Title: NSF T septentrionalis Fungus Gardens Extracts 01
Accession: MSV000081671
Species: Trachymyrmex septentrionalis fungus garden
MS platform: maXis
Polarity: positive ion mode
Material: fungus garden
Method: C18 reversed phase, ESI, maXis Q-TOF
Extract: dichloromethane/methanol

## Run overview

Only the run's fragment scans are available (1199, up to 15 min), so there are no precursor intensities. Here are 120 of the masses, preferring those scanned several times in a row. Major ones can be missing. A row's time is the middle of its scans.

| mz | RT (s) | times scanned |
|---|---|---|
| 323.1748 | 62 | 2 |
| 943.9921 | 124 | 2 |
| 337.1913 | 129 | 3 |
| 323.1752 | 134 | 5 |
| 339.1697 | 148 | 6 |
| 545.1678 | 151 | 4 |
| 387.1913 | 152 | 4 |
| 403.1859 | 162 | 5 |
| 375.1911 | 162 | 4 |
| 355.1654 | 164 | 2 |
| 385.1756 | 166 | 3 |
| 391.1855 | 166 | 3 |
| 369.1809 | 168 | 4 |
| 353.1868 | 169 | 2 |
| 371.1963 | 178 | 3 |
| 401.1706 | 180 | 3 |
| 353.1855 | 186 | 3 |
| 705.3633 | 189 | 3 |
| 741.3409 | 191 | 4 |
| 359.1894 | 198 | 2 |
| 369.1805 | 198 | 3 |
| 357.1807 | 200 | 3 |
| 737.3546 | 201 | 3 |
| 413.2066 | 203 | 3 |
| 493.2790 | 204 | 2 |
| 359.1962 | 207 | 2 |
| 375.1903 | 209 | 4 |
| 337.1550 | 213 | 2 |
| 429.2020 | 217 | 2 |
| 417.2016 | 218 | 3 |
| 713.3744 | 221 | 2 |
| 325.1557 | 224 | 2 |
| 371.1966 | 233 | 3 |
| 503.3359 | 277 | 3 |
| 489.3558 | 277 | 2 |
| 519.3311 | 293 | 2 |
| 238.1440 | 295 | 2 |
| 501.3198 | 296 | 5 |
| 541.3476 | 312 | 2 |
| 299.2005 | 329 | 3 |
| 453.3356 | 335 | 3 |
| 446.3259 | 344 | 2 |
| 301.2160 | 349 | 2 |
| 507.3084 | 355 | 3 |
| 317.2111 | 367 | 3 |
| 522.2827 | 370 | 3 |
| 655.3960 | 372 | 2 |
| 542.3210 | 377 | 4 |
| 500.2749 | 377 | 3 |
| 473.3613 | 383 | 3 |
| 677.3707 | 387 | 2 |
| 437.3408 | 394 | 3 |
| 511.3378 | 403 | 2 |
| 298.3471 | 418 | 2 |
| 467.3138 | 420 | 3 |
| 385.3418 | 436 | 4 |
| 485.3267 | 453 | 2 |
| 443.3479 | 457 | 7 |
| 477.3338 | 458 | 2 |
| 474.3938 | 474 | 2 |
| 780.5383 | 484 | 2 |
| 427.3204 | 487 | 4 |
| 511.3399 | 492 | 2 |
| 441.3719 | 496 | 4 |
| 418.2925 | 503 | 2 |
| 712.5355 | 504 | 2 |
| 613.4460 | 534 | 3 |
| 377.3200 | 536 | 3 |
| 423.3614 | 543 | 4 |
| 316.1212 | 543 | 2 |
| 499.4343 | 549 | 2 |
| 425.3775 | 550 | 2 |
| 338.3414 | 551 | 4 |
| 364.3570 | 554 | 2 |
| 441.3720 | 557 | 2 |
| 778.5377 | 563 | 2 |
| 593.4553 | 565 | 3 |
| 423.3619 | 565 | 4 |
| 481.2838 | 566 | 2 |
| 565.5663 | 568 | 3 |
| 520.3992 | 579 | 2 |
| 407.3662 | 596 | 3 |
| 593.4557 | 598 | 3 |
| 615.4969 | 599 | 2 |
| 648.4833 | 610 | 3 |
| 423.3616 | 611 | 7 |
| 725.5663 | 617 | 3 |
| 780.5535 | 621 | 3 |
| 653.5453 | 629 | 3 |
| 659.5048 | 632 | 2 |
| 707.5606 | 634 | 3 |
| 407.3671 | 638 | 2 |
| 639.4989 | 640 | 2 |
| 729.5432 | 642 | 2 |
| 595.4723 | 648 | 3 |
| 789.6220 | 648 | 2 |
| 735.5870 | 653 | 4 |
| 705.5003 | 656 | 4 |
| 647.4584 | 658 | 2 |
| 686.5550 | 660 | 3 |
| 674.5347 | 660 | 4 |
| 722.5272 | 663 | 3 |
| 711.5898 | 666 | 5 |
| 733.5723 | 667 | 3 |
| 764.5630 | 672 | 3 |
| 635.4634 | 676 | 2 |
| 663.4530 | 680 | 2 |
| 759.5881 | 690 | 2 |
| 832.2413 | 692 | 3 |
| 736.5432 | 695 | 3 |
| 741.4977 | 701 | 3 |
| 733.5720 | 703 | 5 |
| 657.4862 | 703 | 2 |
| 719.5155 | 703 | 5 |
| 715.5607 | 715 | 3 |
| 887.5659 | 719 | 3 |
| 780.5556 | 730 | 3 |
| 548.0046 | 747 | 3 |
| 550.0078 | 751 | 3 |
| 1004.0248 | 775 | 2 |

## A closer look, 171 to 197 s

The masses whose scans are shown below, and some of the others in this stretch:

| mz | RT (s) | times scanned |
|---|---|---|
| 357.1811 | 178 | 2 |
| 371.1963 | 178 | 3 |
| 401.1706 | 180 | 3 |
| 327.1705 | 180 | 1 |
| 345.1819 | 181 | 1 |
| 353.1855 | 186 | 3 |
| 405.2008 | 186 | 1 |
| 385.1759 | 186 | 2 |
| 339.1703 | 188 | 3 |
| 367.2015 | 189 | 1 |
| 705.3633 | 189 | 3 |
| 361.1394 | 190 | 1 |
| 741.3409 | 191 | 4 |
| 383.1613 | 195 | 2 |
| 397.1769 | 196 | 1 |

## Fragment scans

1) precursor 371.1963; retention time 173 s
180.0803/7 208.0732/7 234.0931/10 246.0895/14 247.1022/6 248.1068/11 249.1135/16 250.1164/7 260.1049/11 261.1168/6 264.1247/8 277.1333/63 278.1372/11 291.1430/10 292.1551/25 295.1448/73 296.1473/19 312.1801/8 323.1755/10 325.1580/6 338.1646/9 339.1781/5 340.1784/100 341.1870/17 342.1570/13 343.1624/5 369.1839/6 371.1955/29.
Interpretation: C21H27N2O4+; most likely C21H26N2O4 as [M+H]+. No structure assigned.
Possible structures for C21H26N2O4 [M+H]+ (probability):
  0.35 CON1C(=O)C2(c3ccccc31)C1CC3C(CO1)C1C2C3(C(C)O)CN1C
  0.65 not listed
Annotated peaks:
  180.0803 C13H10N+
  246.0895 C14H14O4+•
  249.1135 C17H15NO+•
  260.1049 C15H16O4+•
  277.1333 C18H17N2O+
  292.1551 C16H22NO4+ (C5H5N lost)
  295.1448 C18H19N2O2+ (C3H8O2 lost)
  323.1755 C20H23N2O2+ (CH4O2 lost)
  340.1784 C20H24N2O3+•
  341.1870 C20H25N2O3+ (CH2O lost)
  342.1570 C19H22N2O4+•
  371.1955 precursor

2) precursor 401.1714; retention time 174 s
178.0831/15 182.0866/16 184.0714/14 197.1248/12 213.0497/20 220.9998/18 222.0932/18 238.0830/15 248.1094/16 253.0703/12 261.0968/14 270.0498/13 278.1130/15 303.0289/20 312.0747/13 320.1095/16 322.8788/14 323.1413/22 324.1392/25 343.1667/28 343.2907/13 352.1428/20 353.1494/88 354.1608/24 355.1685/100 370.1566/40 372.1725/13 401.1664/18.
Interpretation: Best ion formula, uncertain: C21H25N2O6+. This scan alone may not settle the call.

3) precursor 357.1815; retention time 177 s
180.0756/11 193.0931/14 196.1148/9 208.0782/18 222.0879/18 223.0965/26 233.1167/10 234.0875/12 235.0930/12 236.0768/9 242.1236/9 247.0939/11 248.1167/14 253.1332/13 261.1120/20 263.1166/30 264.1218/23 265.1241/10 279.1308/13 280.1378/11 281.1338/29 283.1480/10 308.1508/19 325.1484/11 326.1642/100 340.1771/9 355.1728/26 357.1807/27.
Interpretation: Best ion formula, uncertain: C20H25N2O4+. Another ion of the same compound would help confirm this.

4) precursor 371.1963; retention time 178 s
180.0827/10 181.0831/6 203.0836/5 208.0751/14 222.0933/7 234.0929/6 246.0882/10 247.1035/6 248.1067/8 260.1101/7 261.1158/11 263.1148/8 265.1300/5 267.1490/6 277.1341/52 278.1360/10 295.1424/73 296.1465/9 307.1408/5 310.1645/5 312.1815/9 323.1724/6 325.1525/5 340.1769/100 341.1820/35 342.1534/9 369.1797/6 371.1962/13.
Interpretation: Tentatively CON1C(=O)C2(c3ccccc31)C1CC3C(CO1)C1C2C3(C(C)O)CN1C or a related isomer (C21H26N2O4, [M+H]+).
Possible structures for C21H26N2O4 [M+H]+ (probability):
  0.35 CON1C(=O)C2(c3ccccc31)C1CC3C(CO1)C1C2C3(C(C)O)CN1C
  0.65 not listed
Annotated peaks:
  208.0751 C14H10NO+
  261.1158 C18H15NO+•
  267.1490 C17H19N2O+
  277.1341 C18H17N2O+
  295.1424 C18H19N2O2+ (C3H8O2 lost)
  340.1769 C20H24N2O3+•
  371.1962 precursor

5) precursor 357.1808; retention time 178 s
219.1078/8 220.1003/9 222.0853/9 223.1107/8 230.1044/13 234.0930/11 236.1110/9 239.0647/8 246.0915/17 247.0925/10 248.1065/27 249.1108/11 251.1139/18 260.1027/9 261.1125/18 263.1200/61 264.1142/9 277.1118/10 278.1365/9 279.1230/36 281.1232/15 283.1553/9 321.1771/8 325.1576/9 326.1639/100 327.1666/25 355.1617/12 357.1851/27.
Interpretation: Best ion formula, uncertain: C20H25N2O4+.

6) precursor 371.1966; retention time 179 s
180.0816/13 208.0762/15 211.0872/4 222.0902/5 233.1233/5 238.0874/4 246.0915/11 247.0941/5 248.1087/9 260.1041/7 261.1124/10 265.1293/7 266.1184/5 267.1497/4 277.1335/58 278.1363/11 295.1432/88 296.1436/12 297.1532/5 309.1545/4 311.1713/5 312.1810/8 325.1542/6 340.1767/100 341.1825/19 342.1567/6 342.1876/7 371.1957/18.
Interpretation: Tentatively CON1C(=O)C2(c3ccccc31)C1CC3C(CO1)C1C2C3(C(C)O)CN1C or a related isomer (C21H26N2O4, [M+H]+).
Possible structures for C21H26N2O4 [M+H]+ (probability):
  0.35 CON1C(=O)C2(c3ccccc31)C1CC3C(CO1)C1C2C3(C(C)O)CN1C
  0.65 not listed
Annotated peaks:
  180.0816 C13H10N+
  208.0762 C14H10NO+
  211.0872 C13H11N2O+
  222.0902 C15H12NO+
  261.1124 C15H17O4+
  266.1184 C17H16NO2+
  267.1497 C17H19N2O+
  277.1335 C18H17N2O+
  295.1432 C18H19N2O2+ (C3H8O2 lost)
  325.1542 C19H21N2O3+ (C2H6O lost)
  340.1767 C20H24N2O3+•
  371.1957 precursor

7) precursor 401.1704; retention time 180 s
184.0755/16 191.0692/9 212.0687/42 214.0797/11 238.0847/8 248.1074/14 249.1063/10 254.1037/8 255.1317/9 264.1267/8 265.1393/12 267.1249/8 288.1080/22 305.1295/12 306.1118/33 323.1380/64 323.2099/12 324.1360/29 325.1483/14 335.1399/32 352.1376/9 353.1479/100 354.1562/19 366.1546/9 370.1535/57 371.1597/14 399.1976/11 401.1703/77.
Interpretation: C21H25N2O6+; most likely C21H24N2O6 as [M+H]+. No structure assigned.
Annotated peaks:
  184.0755 C12H10NO+
  191.0692 C11H11O3+
  212.0687 C10H12O5+•
  248.1074 C17H14NO+
  305.1295 C19H17N2O2+
  306.1118 C19H16NO3+
  323.1380 C19H19N2O3+ (C2H6O3 lost)
  324.1360 C20H20O4+•
  335.1399 C20H19N2O3+
  353.1479 C20H21N2O4+ (CH4O2 lost)
  354.1562 C20H22N2O4+•
  370.1535 C20H22N2O5+•
  401.1703 precursor

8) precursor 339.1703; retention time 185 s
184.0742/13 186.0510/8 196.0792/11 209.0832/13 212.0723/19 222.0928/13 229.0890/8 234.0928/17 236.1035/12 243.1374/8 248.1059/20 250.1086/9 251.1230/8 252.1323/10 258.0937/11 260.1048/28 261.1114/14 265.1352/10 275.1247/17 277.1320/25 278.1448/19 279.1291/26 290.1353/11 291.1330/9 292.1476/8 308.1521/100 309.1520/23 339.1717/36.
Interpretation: C20H23N2O3+; most likely C20H22N2O3 as [M+H]+. No structure assigned.

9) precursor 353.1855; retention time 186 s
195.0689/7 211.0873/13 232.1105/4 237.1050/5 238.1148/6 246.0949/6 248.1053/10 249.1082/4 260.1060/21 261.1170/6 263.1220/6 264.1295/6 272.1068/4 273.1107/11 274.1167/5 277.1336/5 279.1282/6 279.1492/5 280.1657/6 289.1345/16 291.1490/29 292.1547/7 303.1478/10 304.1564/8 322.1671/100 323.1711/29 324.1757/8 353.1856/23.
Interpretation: C21H25N2O3+; most likely C21H24N2O3 as [M+H]+. No structure assigned. Likely class: Gelsemium alkaloids.
Annotated peaks:
  211.0873 C13H11N2O+
  260.1060 C18H14NO+
  272.1068 C19H14NO+
  277.1336 C18H17N2O+ (C3H8O2 lost)
  279.1492 C18H19N2O+ (C3H6O2 lost)
  289.1345 C19H17N2O+
  291.1490 C19H19N2O+ (C2H6O2 lost)
  303.1478 C20H19N2O+
  322.1671 C20H22N2O2+•

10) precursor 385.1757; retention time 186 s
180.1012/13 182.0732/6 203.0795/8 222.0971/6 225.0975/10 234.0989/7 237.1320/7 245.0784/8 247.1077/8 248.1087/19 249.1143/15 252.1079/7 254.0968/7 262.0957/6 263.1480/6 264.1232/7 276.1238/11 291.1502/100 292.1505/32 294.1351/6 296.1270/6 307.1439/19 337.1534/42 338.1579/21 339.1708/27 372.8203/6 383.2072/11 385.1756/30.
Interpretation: C21H25N2O5+; most likely C21H24N2O5 as [M+H]+. No structure assigned.
Annotated peaks:
  180.1012 C10H14NO2+
  247.1077 C13H15N2O3+
  249.1143 C17H15NO+•
  254.0968 C19H12N+
  264.1232 C14H18NO4+
  276.1238 C15H18NO4+
  291.1502 C19H19N2O+ (C2H6O4 lost)
  296.1270 C18H18NO3+ (C3H7NO2 lost)
  307.1439 C19H19N2O2+ (C2H6O3 lost)
  337.1534 C20H21N2O3+ (CH4O2 lost)
  339.1708 C20H23N2O3+ (CH2O2 lost)
  385.1756 precursor

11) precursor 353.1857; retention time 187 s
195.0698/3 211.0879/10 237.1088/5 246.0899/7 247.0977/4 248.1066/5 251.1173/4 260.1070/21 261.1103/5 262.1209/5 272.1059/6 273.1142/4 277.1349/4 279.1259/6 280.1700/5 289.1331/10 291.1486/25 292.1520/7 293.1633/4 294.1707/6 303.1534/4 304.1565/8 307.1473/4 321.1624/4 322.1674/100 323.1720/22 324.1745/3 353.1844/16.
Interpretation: The ion is C21H25N2O3+. Likely class: Gelsemium alkaloids.
Annotated peaks:
  248.1066 C17H14NO+
  260.1070 C18H14NO+
  272.1059 C19H14NO+
  280.1700 C19H22NO+ (C2H3NO2 lost)
  289.1331 C19H17N2O+
  291.1486 C19H19N2O+ (C2H6O2 lost)
  322.1674 C20H22N2O2+•
  353.1844 precursor

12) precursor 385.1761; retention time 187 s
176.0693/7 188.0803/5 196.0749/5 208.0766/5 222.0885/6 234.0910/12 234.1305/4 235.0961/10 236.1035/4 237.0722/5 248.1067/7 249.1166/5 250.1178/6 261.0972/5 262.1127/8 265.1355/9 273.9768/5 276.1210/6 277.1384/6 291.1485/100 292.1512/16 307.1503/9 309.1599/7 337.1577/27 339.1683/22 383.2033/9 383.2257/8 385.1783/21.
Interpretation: The ion is C21H25N2O5+.
Annotated peaks:
  196.0749 C13H10NO+
  234.0910 C16H12NO+
  235.0961 C13H15O4+
  248.1067 C17H14NO+
  291.1485 C19H19N2O+ (C2H6O4 lost)
  309.1599 C19H21N2O2+ (C2H4O3 lost)
  339.1683 C20H23N2O3+ (CH2O2 lost)
  385.1783 precursor

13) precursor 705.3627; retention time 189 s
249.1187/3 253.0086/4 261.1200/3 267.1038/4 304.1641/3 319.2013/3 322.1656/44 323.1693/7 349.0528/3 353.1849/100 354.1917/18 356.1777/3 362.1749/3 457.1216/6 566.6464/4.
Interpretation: Comes out with scan 9, and together they fit one molecule, C21H24N2O3, as [M+H]+ there and [2M+H]+ here. So this ion is probably C42H49N4O6+.
Annotated peaks:
  322.1656 C17H24NO5+
  353.1849 C21H25N2O3+
  354.1917 C18H28NO6+

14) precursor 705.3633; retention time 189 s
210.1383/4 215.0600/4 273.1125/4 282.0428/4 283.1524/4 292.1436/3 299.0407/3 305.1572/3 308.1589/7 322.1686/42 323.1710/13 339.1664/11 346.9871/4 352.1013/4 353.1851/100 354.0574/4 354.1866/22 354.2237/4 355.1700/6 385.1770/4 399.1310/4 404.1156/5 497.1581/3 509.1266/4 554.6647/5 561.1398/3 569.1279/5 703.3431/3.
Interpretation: Comes out with scan 9, and together they fit one molecule, C21H24N2O3, as [M+H]+ there and [2M+H]+ here. That would make the ion C42H49N4O6+.
Annotated peaks:
  308.1589 C15H22N3O4+
  322.1686 C20H22N2O2+•
  339.1664 C15H23N4O5+
  353.1851 C21H25N2O3+
  355.1700 C25H23O2+
  385.1770 C21H25N2O5+

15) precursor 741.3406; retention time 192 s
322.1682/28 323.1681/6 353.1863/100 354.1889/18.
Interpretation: Ranked ion formulas (unconfirmed): C39H53N2O10S+ 0.21. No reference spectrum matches.

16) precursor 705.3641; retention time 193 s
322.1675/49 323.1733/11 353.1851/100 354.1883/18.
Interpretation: Elutes with scan 9, and the two masses fit one molecule, C21H24N2O3, as [M+H]+ there and [2M+H]+ here. The ion is then C42H49N4O6+.
Annotated peaks:
  322.1675 C20H22N2O2+•
  353.1851 C21H25N2O3+

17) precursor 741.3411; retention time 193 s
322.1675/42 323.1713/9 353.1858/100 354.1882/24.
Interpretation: Ranked ion formulas (unconfirmed): C39H53N2O10S+ 0.18. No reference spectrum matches.

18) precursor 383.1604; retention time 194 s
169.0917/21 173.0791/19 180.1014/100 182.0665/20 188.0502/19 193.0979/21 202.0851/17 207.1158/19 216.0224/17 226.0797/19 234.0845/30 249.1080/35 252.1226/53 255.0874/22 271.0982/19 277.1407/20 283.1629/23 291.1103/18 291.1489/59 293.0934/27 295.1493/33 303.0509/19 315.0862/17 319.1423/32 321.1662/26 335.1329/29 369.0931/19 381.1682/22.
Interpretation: Best ion formula, uncertain: C21H23N2O5+. Another ion of the same compound would help confirm this.

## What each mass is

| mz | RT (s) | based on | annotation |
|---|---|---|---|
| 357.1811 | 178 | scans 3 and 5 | tentatively C20H25N2O4+ |
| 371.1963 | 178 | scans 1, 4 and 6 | tentatively CON1C(=O)C2(c3ccccc31)C1CC3C(CO1)C1C2C3(C(C)O)CN1C or an isomer, C21H26N2O4 [M+H]+ |
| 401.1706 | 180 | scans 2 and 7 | probably C21H24N2O6 [M+H]+ |
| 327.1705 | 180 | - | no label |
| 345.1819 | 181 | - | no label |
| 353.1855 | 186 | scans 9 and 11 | probably C21H24N2O3 [M+H]+ |
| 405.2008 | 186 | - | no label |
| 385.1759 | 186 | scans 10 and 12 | probably C21H24N2O5 [M+H]+ |
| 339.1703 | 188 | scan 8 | probably C20H22N2O3 [M+H]+ |
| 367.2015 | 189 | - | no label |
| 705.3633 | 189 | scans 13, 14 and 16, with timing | probably [2M+H]+ of the molecule that gives 353.1855 (C21H24N2O3) |
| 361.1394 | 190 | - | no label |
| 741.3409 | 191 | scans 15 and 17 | no label |
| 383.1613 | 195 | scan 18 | tentatively C21H23N2O5+ |
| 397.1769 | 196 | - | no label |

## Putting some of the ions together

- At 186 s, 2 masses probably come from one molecule, C21H24N2O3: 353.1855 [M+H]+ and 705.3633 [2M+H]+.